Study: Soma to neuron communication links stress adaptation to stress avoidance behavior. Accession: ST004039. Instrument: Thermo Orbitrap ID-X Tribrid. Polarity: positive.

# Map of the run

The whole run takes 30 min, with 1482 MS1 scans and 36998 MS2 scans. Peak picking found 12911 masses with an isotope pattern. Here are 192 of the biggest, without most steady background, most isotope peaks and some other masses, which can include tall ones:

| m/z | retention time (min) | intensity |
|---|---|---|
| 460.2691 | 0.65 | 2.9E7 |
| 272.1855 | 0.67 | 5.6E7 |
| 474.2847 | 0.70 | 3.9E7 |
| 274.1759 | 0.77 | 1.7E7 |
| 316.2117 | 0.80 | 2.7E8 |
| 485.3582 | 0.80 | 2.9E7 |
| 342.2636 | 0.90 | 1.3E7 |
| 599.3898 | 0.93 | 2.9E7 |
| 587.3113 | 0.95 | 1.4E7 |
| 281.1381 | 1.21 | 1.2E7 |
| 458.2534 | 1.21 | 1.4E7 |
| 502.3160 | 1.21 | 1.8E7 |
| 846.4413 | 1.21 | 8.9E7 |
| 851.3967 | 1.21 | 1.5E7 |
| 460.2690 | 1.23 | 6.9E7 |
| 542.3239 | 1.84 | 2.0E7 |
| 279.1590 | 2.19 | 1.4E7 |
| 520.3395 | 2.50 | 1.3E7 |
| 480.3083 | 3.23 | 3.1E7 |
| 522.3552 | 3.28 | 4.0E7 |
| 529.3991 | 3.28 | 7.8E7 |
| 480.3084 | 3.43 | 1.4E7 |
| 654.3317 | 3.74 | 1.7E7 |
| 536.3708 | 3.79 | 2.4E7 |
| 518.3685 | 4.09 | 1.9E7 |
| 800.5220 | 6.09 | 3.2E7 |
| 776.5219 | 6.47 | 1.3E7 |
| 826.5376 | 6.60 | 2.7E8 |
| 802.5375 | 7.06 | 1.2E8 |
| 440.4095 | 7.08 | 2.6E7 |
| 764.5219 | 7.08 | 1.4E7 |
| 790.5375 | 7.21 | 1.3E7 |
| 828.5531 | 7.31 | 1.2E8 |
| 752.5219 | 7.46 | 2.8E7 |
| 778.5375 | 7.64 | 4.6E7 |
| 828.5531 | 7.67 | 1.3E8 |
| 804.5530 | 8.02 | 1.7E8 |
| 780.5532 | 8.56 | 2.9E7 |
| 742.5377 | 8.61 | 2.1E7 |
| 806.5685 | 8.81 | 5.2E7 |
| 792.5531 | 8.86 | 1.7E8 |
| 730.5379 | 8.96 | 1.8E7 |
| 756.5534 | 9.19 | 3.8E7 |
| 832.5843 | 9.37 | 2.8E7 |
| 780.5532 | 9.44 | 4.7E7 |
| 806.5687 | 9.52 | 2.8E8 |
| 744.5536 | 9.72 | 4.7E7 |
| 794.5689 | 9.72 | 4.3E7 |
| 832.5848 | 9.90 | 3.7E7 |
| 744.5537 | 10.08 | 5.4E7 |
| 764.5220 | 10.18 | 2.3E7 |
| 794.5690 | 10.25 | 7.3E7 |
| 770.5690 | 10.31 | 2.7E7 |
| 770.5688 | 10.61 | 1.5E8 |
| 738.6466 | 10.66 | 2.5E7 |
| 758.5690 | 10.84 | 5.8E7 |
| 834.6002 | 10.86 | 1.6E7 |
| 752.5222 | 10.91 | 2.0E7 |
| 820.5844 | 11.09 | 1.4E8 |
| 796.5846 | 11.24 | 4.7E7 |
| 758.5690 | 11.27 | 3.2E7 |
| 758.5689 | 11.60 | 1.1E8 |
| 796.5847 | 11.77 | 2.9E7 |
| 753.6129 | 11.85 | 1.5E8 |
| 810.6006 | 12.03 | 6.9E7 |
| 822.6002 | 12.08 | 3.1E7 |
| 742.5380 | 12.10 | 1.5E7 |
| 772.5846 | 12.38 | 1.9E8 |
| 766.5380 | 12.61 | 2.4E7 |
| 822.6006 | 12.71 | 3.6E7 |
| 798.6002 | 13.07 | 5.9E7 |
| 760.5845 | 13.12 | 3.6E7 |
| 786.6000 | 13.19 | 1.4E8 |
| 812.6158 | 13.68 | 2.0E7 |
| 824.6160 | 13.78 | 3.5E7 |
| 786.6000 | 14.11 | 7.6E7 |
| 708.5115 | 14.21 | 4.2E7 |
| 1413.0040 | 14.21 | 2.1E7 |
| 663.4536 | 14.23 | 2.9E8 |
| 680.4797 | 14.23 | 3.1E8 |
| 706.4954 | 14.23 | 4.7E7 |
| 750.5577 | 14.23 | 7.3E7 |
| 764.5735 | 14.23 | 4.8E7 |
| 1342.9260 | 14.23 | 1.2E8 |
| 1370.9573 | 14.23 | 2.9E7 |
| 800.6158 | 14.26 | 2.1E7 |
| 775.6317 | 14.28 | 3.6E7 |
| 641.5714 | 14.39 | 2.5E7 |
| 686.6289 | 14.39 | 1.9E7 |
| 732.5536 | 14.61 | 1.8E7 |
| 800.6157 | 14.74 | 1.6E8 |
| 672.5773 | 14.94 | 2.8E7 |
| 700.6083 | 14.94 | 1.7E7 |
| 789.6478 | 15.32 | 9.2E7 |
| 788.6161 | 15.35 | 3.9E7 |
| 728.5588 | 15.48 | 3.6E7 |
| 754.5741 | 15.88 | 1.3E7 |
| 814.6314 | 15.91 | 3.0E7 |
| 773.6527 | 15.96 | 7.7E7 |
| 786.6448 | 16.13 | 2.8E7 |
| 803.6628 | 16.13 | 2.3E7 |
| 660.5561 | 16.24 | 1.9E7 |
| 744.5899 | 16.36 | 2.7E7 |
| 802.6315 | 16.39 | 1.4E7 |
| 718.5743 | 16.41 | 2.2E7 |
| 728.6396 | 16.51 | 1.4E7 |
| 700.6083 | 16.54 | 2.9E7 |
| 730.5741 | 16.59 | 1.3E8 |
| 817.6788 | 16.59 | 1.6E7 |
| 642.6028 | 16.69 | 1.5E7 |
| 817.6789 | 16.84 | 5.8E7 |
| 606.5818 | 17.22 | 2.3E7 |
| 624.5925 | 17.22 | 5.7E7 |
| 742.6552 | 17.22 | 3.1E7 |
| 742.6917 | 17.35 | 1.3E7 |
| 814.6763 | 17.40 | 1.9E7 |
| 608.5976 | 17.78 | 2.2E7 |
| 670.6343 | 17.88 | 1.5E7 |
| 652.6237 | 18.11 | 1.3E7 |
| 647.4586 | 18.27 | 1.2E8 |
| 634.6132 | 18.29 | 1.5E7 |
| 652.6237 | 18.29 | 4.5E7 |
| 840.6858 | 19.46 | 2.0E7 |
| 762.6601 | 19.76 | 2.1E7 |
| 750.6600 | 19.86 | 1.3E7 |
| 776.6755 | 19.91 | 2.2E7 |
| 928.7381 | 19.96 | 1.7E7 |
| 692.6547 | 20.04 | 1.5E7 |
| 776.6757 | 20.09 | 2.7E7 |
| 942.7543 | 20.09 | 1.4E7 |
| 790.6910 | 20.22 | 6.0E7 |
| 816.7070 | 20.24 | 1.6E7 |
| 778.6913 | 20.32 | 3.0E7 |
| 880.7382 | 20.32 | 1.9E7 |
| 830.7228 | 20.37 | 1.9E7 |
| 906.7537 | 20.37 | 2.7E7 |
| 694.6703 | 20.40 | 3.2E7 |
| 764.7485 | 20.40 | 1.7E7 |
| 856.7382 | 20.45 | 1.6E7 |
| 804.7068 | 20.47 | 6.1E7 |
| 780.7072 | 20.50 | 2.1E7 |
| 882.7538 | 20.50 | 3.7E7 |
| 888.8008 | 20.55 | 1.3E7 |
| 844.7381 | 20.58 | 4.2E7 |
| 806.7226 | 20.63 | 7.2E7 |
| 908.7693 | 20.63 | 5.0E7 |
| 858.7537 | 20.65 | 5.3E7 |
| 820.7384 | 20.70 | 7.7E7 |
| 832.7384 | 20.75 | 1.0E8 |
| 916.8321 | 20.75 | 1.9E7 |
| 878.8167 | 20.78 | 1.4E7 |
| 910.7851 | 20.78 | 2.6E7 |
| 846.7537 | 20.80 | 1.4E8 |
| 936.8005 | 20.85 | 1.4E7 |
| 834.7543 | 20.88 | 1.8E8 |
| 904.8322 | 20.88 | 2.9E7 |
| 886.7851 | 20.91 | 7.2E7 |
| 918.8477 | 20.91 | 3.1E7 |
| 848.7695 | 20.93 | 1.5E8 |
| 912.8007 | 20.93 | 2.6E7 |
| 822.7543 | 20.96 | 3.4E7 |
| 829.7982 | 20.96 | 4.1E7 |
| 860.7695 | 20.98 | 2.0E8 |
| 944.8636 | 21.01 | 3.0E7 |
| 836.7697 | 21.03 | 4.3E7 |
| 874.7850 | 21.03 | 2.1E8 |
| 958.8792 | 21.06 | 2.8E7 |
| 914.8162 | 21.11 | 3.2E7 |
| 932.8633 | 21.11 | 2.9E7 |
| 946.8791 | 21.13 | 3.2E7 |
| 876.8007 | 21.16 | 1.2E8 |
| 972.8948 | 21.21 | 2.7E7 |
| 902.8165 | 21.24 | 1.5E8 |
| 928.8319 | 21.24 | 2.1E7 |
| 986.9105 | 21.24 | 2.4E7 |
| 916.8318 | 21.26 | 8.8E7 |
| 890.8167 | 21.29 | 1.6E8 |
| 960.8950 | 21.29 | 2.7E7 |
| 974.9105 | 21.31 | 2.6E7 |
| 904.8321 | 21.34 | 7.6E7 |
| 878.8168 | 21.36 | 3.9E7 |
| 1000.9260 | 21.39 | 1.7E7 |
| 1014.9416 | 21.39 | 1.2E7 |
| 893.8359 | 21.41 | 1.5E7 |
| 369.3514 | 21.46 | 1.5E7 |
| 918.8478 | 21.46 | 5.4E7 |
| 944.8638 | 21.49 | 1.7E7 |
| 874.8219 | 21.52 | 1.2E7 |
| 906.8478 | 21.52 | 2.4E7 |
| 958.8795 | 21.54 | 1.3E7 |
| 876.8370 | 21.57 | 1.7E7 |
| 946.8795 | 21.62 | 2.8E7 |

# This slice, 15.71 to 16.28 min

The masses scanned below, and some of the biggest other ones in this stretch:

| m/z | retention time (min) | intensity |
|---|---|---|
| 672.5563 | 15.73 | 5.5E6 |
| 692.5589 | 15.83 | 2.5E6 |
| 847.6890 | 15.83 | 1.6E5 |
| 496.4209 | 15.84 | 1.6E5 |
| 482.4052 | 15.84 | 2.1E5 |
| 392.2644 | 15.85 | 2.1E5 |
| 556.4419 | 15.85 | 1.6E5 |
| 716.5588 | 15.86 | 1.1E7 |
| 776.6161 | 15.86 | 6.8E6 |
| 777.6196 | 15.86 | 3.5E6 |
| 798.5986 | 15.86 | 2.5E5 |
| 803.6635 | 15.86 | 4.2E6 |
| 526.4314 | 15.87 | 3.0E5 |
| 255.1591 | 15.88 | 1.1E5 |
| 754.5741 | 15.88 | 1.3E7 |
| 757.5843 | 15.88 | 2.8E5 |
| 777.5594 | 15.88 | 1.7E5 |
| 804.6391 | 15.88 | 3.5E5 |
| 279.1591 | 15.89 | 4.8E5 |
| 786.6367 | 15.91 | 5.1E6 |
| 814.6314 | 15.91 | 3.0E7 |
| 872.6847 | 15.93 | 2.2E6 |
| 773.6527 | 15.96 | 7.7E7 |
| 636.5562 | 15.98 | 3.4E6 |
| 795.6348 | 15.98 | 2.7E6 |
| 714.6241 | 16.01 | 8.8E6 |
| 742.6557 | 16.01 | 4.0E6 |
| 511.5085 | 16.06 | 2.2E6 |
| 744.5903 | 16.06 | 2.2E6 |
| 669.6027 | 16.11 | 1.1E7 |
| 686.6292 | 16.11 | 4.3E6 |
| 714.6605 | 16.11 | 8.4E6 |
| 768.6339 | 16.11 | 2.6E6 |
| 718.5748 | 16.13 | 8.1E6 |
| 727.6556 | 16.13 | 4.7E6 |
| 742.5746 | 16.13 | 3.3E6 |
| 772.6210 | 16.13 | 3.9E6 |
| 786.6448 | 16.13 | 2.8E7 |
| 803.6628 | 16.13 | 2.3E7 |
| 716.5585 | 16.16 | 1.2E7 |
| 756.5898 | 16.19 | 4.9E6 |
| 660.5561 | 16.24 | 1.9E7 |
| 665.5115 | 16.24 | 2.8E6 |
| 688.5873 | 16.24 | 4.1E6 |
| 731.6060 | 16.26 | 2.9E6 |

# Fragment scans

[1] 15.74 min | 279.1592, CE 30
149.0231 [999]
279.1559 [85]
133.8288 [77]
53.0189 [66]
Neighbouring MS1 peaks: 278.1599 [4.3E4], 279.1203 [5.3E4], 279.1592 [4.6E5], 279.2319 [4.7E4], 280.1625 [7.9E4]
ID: Tentative composition C16H23O4+. (p = 0.89). Likely class: Benzene and substituted derivatives.
Chance of each structure for C16H22O4 [M+H]+:
- Dibutyl phthalate, CCCCOC(=O)c1ccccc1C(=O)OCCCC, p=0.26
- Octyl hydrogen phthalate, CCCCCCCCOC(=O)c1ccccc1C(=O)O, p=0.04
- Diisobutyl phthalate, CC(C)COC(=O)c1ccccc1C(=O)OCC(C)C, p=0.04
- not listed, p=0.66
Annotated peaks:
- m/z 149.0231 C8H5O3+
- m/z 279.1559 C16H23O4+ (precursor)

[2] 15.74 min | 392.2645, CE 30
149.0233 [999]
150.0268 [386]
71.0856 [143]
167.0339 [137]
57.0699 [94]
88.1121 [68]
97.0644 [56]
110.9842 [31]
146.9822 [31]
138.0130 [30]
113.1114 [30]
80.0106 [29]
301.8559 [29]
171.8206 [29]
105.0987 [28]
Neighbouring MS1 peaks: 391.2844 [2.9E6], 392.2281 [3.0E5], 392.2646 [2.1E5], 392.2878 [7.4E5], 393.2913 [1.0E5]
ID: Tentative composition C19H38NO7+. Another ion of the same compound would help confirm this. (p = 0.84) The spectrum may be mixed.
Annotated peaks:
- m/z 57.0699 C4H9+
- m/z 71.0856 C5H11+
- m/z 88.1121 C5H14N+
- m/z 97.0644 C6H9O+
- m/z 149.0233 C8H5O3+
- m/z 167.0339 C8H7O4+

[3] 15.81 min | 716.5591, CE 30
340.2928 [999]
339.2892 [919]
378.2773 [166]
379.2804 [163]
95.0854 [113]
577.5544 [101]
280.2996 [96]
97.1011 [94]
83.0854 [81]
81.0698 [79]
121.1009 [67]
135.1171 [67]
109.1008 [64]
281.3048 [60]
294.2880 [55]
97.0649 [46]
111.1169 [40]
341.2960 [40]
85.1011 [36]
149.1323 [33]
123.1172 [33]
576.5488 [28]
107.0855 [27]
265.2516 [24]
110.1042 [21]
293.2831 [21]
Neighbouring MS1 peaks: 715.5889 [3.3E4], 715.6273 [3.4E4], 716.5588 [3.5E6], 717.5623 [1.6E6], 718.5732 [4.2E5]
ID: Composition C40H79NO7P+; not identified further.

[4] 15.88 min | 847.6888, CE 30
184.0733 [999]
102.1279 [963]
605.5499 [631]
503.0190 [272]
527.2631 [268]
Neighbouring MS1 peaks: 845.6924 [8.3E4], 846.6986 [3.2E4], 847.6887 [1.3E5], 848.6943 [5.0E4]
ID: A weak lead: PC 39:1, C47H92NO8P, [M+NH4]+. (p = 0.62).
Annotated peaks:
- m/z 102.1279 C6H16N+
- m/z 184.0733 C5H15NO4P+
- m/z 605.5499 C39H73O4+

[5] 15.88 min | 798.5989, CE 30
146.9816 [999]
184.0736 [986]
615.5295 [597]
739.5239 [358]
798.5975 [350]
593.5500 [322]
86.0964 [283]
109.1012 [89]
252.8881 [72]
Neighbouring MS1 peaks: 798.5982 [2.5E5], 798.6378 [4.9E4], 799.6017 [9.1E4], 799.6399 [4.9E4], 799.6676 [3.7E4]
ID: Composition C45H85NO8P+; not identified further. (p = 0.97). Likely class: Glycerophospholipids. This scan alone may not settle the call.
Annotated peaks:
- m/z 86.0964 C5H12N+
- m/z 109.1012 C8H13+
- m/z 184.0736 C5H15NO4P+
- m/z 593.5500 C38H73O4+
- m/z 739.5239 C42H76O8P+ (loss of C3H9N)
- m/z 798.5975 C45H85NO8P+ (precursor)

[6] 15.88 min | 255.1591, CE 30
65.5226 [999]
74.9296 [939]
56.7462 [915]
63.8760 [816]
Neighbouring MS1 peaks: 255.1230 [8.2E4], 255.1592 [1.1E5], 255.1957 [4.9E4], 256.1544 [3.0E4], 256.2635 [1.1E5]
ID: Tentative composition C14H23O4+. This scan alone may not settle the call. Some main peaks are unassigned, so the spectrum may be mixed. The spectrum may be mixed.

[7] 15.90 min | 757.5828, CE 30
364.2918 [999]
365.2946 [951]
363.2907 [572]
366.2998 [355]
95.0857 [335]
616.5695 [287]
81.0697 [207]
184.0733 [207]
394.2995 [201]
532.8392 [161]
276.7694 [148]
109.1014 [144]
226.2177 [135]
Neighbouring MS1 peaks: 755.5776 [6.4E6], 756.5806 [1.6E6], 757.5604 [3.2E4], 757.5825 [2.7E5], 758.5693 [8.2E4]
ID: Tentative composition C42H82N2O7P+. Another ion of the same compound would help confirm this. (p = 0.71).
Annotated peaks:
- m/z 81.0697 C6H9+
- m/z 95.0857 C7H11+
- m/z 109.1014 C8H13+
- m/z 184.0733 C5H15NO4P+
- m/z 365.2946 C25H37N2+

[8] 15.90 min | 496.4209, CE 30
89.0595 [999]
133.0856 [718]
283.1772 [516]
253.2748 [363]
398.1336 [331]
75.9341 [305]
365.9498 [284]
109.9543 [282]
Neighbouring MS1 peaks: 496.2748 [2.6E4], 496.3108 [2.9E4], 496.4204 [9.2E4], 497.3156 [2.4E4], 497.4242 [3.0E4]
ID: Tentative composition C26H58NO7+. This scan alone may not settle the call.

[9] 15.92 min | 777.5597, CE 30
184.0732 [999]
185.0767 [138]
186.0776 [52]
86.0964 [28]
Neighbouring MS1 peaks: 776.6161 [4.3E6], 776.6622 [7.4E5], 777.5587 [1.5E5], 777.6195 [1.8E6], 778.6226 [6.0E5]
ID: Composition C45H79NO7P+; not identified further. (p = 0.91) Likely class: Glycerophospholipids. The selected precursor is its M+1 isotope peak. The spectrum may be mixed.

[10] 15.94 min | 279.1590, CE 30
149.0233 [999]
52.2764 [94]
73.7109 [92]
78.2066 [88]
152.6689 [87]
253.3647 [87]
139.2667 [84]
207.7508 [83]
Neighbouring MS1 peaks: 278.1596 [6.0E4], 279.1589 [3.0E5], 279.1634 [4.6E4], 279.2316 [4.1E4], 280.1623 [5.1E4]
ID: C16H23O4+; most likely C16H22O4 as [M+H]+. No structure assigned. (p = 0.89). Likely class: Benzene and substituted derivatives. This scan alone may not settle the call.
Annotated peaks:
- m/z 149.0233 C8H5O3+

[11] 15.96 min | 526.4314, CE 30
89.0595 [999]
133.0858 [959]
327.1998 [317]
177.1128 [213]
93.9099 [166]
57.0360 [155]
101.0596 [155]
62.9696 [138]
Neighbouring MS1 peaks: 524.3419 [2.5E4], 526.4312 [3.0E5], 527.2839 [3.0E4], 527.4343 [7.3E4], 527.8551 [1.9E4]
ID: C27H60NO8+; most likely C27H56O8 as [M+NH4]+. No structure assigned. (p = 0.96). Likely class: Organooxygen compounds.
Chance of each structure for C27H56O8 [M+NH4]+:
- CCCCCCCCCCCCCOCCOCCOCCOCCOCCOCCOCCO, p=0.19
- CCCCCCCCCCCC(C)OCCOCCOCCOCCOCCOCCOCCO (in silico), p=0.10
- not listed, p=0.71
Annotated peaks:
- m/z 101.0596 C5H9O2+
- m/z 327.1998 C14H31O8+

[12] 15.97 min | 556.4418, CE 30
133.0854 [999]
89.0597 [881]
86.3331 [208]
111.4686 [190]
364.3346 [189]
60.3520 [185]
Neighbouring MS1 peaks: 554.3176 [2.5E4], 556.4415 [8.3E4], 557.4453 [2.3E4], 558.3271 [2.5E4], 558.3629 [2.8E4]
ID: Tentative composition C28H62NO9+. (p = 0.68). Likely class: Organooxygen compounds.
Chance of each structure for C28H58O9 [M+NH4]+:
- Octaethylene glycol monododecyl ether, CCCCCCCCCCCCOCCOCCOCCOCCOCCOCCOCCOCCO, p=0.30
- not listed, p=0.70
Annotated peaks:
- m/z 89.0597 C4H9O2+
- m/z 133.0854 C6H13O3+

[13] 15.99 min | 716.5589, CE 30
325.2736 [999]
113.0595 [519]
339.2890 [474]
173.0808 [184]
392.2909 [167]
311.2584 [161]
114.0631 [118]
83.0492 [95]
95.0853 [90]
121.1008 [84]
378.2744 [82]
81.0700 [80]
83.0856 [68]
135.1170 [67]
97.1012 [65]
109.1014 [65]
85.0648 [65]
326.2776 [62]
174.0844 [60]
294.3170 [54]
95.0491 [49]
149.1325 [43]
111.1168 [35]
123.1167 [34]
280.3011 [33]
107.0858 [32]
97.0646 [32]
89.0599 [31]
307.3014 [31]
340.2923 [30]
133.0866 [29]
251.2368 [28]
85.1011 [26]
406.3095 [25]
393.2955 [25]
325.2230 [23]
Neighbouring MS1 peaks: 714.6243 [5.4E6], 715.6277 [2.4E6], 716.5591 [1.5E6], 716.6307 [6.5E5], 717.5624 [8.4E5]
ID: C40H79NO7P+; most likely C40H78NO7P as [M+H]+. No structure assigned. (p = 0.97). Likely class: Glycerophospholipids.
Annotated peaks:
- m/z 81.0700 C6H9+
- m/z 83.0492 C5H7O+
- m/z 83.0856 C6H11+
- m/z 85.0648 C5H9O+
- m/z 95.0491 C6H7O+
- m/z 95.0853 C7H11+
- m/z 97.1012 C7H13+
- m/z 109.1014 C8H13+
- m/z 113.0595 C6H9O2+
- m/z 121.1008 C9H13+
- m/z 135.1170 C10H15+
- m/z 149.1325 C11H17+
- m/z 173.0808 C8H13O4+
- m/z 311.2584 C19H35O3+
- m/z 325.2736 C20H37O3+
- m/z 339.2890 C21H39O3+
- m/z 392.2909 C20H43NO4P+

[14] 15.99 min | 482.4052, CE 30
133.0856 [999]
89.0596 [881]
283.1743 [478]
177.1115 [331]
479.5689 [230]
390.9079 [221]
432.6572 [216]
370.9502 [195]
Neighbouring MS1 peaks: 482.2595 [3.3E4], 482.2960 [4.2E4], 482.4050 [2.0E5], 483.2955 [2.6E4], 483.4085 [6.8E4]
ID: [M+NH4]+ of C25H52O7; a weak lead is CCCCCCCCCCCCCOCCOCCOCCOCCOCCOCCO or something close to it. (p = 0.52). Likely class: Organooxygen compounds.
Chance of each structure for C25H52O7 [M+NH4]+:
- CCCCCCCCCCCCCOCCOCCOCCOCCOCCOCCO, p=0.44
- not listed, p=0.56
Annotated peaks:
- m/z 283.1743 C12H27O7+

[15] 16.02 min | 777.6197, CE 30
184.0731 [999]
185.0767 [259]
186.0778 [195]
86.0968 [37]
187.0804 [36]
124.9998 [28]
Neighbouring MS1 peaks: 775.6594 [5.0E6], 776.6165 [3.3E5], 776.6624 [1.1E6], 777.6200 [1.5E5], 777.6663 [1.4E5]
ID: Probably PC 35:0, C43H86NO8P, as [M+H]+. The selected precursor is its M+1 isotope peak. (p = 0.71) The spectrum may be mixed.

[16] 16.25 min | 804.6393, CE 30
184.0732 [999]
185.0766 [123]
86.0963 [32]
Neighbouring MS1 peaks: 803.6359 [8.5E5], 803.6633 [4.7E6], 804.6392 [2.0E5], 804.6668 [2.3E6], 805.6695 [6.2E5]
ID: A weak lead: PC 37:1, C45H88NO8P, [M+H]+. The selected precursor is its M+2 isotope peak. (p = 0.62) The spectrum may be mixed.

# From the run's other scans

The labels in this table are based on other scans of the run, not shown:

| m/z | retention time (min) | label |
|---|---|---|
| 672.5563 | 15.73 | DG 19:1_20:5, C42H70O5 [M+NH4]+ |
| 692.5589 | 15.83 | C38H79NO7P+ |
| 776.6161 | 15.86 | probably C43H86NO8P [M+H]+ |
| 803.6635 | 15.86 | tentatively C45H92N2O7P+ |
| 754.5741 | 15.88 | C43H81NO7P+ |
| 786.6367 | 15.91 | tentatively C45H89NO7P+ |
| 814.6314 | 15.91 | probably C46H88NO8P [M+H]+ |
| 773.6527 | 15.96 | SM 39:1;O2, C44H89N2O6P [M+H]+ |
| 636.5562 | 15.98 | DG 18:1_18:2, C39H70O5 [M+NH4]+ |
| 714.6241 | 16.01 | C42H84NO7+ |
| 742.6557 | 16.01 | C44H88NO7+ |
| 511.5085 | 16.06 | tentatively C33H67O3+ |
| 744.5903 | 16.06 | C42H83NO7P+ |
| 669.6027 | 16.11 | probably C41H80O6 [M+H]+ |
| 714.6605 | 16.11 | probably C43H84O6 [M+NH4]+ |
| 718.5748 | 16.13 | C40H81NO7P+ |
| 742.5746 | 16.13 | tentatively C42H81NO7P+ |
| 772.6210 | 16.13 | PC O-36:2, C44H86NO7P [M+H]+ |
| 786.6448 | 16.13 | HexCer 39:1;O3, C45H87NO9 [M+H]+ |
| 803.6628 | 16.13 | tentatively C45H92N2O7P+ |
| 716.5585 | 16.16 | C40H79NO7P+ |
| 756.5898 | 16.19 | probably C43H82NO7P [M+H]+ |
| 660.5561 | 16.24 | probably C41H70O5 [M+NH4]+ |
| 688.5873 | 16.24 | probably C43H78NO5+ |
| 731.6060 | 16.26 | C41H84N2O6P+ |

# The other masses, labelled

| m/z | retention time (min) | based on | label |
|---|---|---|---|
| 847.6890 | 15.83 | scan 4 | tentatively PC 39:1, C47H92NO8P [M+NH4]+ |
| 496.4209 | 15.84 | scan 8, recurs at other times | tentatively C26H58NO7+ (perhaps background, or a peak's tail) |
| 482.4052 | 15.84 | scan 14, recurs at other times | tentatively CCCCCCCCCCCCCOCCOCCOCCOCCOCCOCCO or an isomer, C25H52O7 [M+NH4]+, usually a lab contaminant (perhaps background, or a peak's tail) |
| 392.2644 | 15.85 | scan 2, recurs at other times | tentatively C19H38NO7+ (the spectrum may be mixed) (perhaps background, or a peak's tail) |
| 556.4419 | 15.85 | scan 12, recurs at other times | tentatively C28H62NO9+ (perhaps background, or a peak's tail) |
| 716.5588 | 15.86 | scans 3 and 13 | probably C40H78NO7P [M+H]+ |
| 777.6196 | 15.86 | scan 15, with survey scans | probably an isotope peak of 776.6161 |
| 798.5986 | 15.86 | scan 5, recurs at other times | probably C45H85NO8P+ (perhaps background, or a peak's tail) |
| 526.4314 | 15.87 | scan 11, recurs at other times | probably C27H56O8 [M+NH4]+ (perhaps background, or a peak's tail) |
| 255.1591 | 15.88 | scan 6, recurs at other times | tentatively C14H23O4+ (the spectrum may be mixed) (perhaps background, or a peak's tail) |
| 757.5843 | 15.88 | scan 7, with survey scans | probably an isotope peak of 754.5741, and not the ion that its scan alone suggests |
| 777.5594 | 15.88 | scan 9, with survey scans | probably an isotope peak of 776.5563 |
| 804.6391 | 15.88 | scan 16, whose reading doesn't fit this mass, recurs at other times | unassigned (perhaps background, or a peak's tail) |
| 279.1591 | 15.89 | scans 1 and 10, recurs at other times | probably C16H22O4 [M+H]+ (perhaps background, or a peak's tail) |
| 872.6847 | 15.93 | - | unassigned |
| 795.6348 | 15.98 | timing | probably [M+Na]+ of the molecule that gives 773.6527 (SM 39:1;O2) |
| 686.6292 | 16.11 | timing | probably [M+NH4]+ of the molecule that gives 669.6027 (C41H80O6) |
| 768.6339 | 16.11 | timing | probably [M+H-H2O]+ of the molecule that gives 786.6448 (HexCer 39:1;O3) |
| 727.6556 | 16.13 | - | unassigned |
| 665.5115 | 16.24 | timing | probably [M+Na]+ of the molecule that gives 660.5561 (C41H70O5) |

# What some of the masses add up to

- At 15.96 min, 2 masses probably come from one molecule, SM 39:1;O2 (C44H89N2O6P): 773.6527 [M+H]+ and 795.6348 [M+Na]+.
- At 16.11 min, 2 masses probably come from one molecule, C41H80O6: 669.6027 [M+H]+ and 686.6292 [M+NH4]+.
- At 16.13 min, 2 masses probably come from one molecule, HexCer 39:1;O3 (C45H87NO9): 786.6448 [M+H]+ and 768.6339 [M+H-H2O]+.
- At 16.24 min, 2 masses probably come from one molecule, C41H70O5: 660.5561 [M+NH4]+ and 665.5115 [M+Na]+.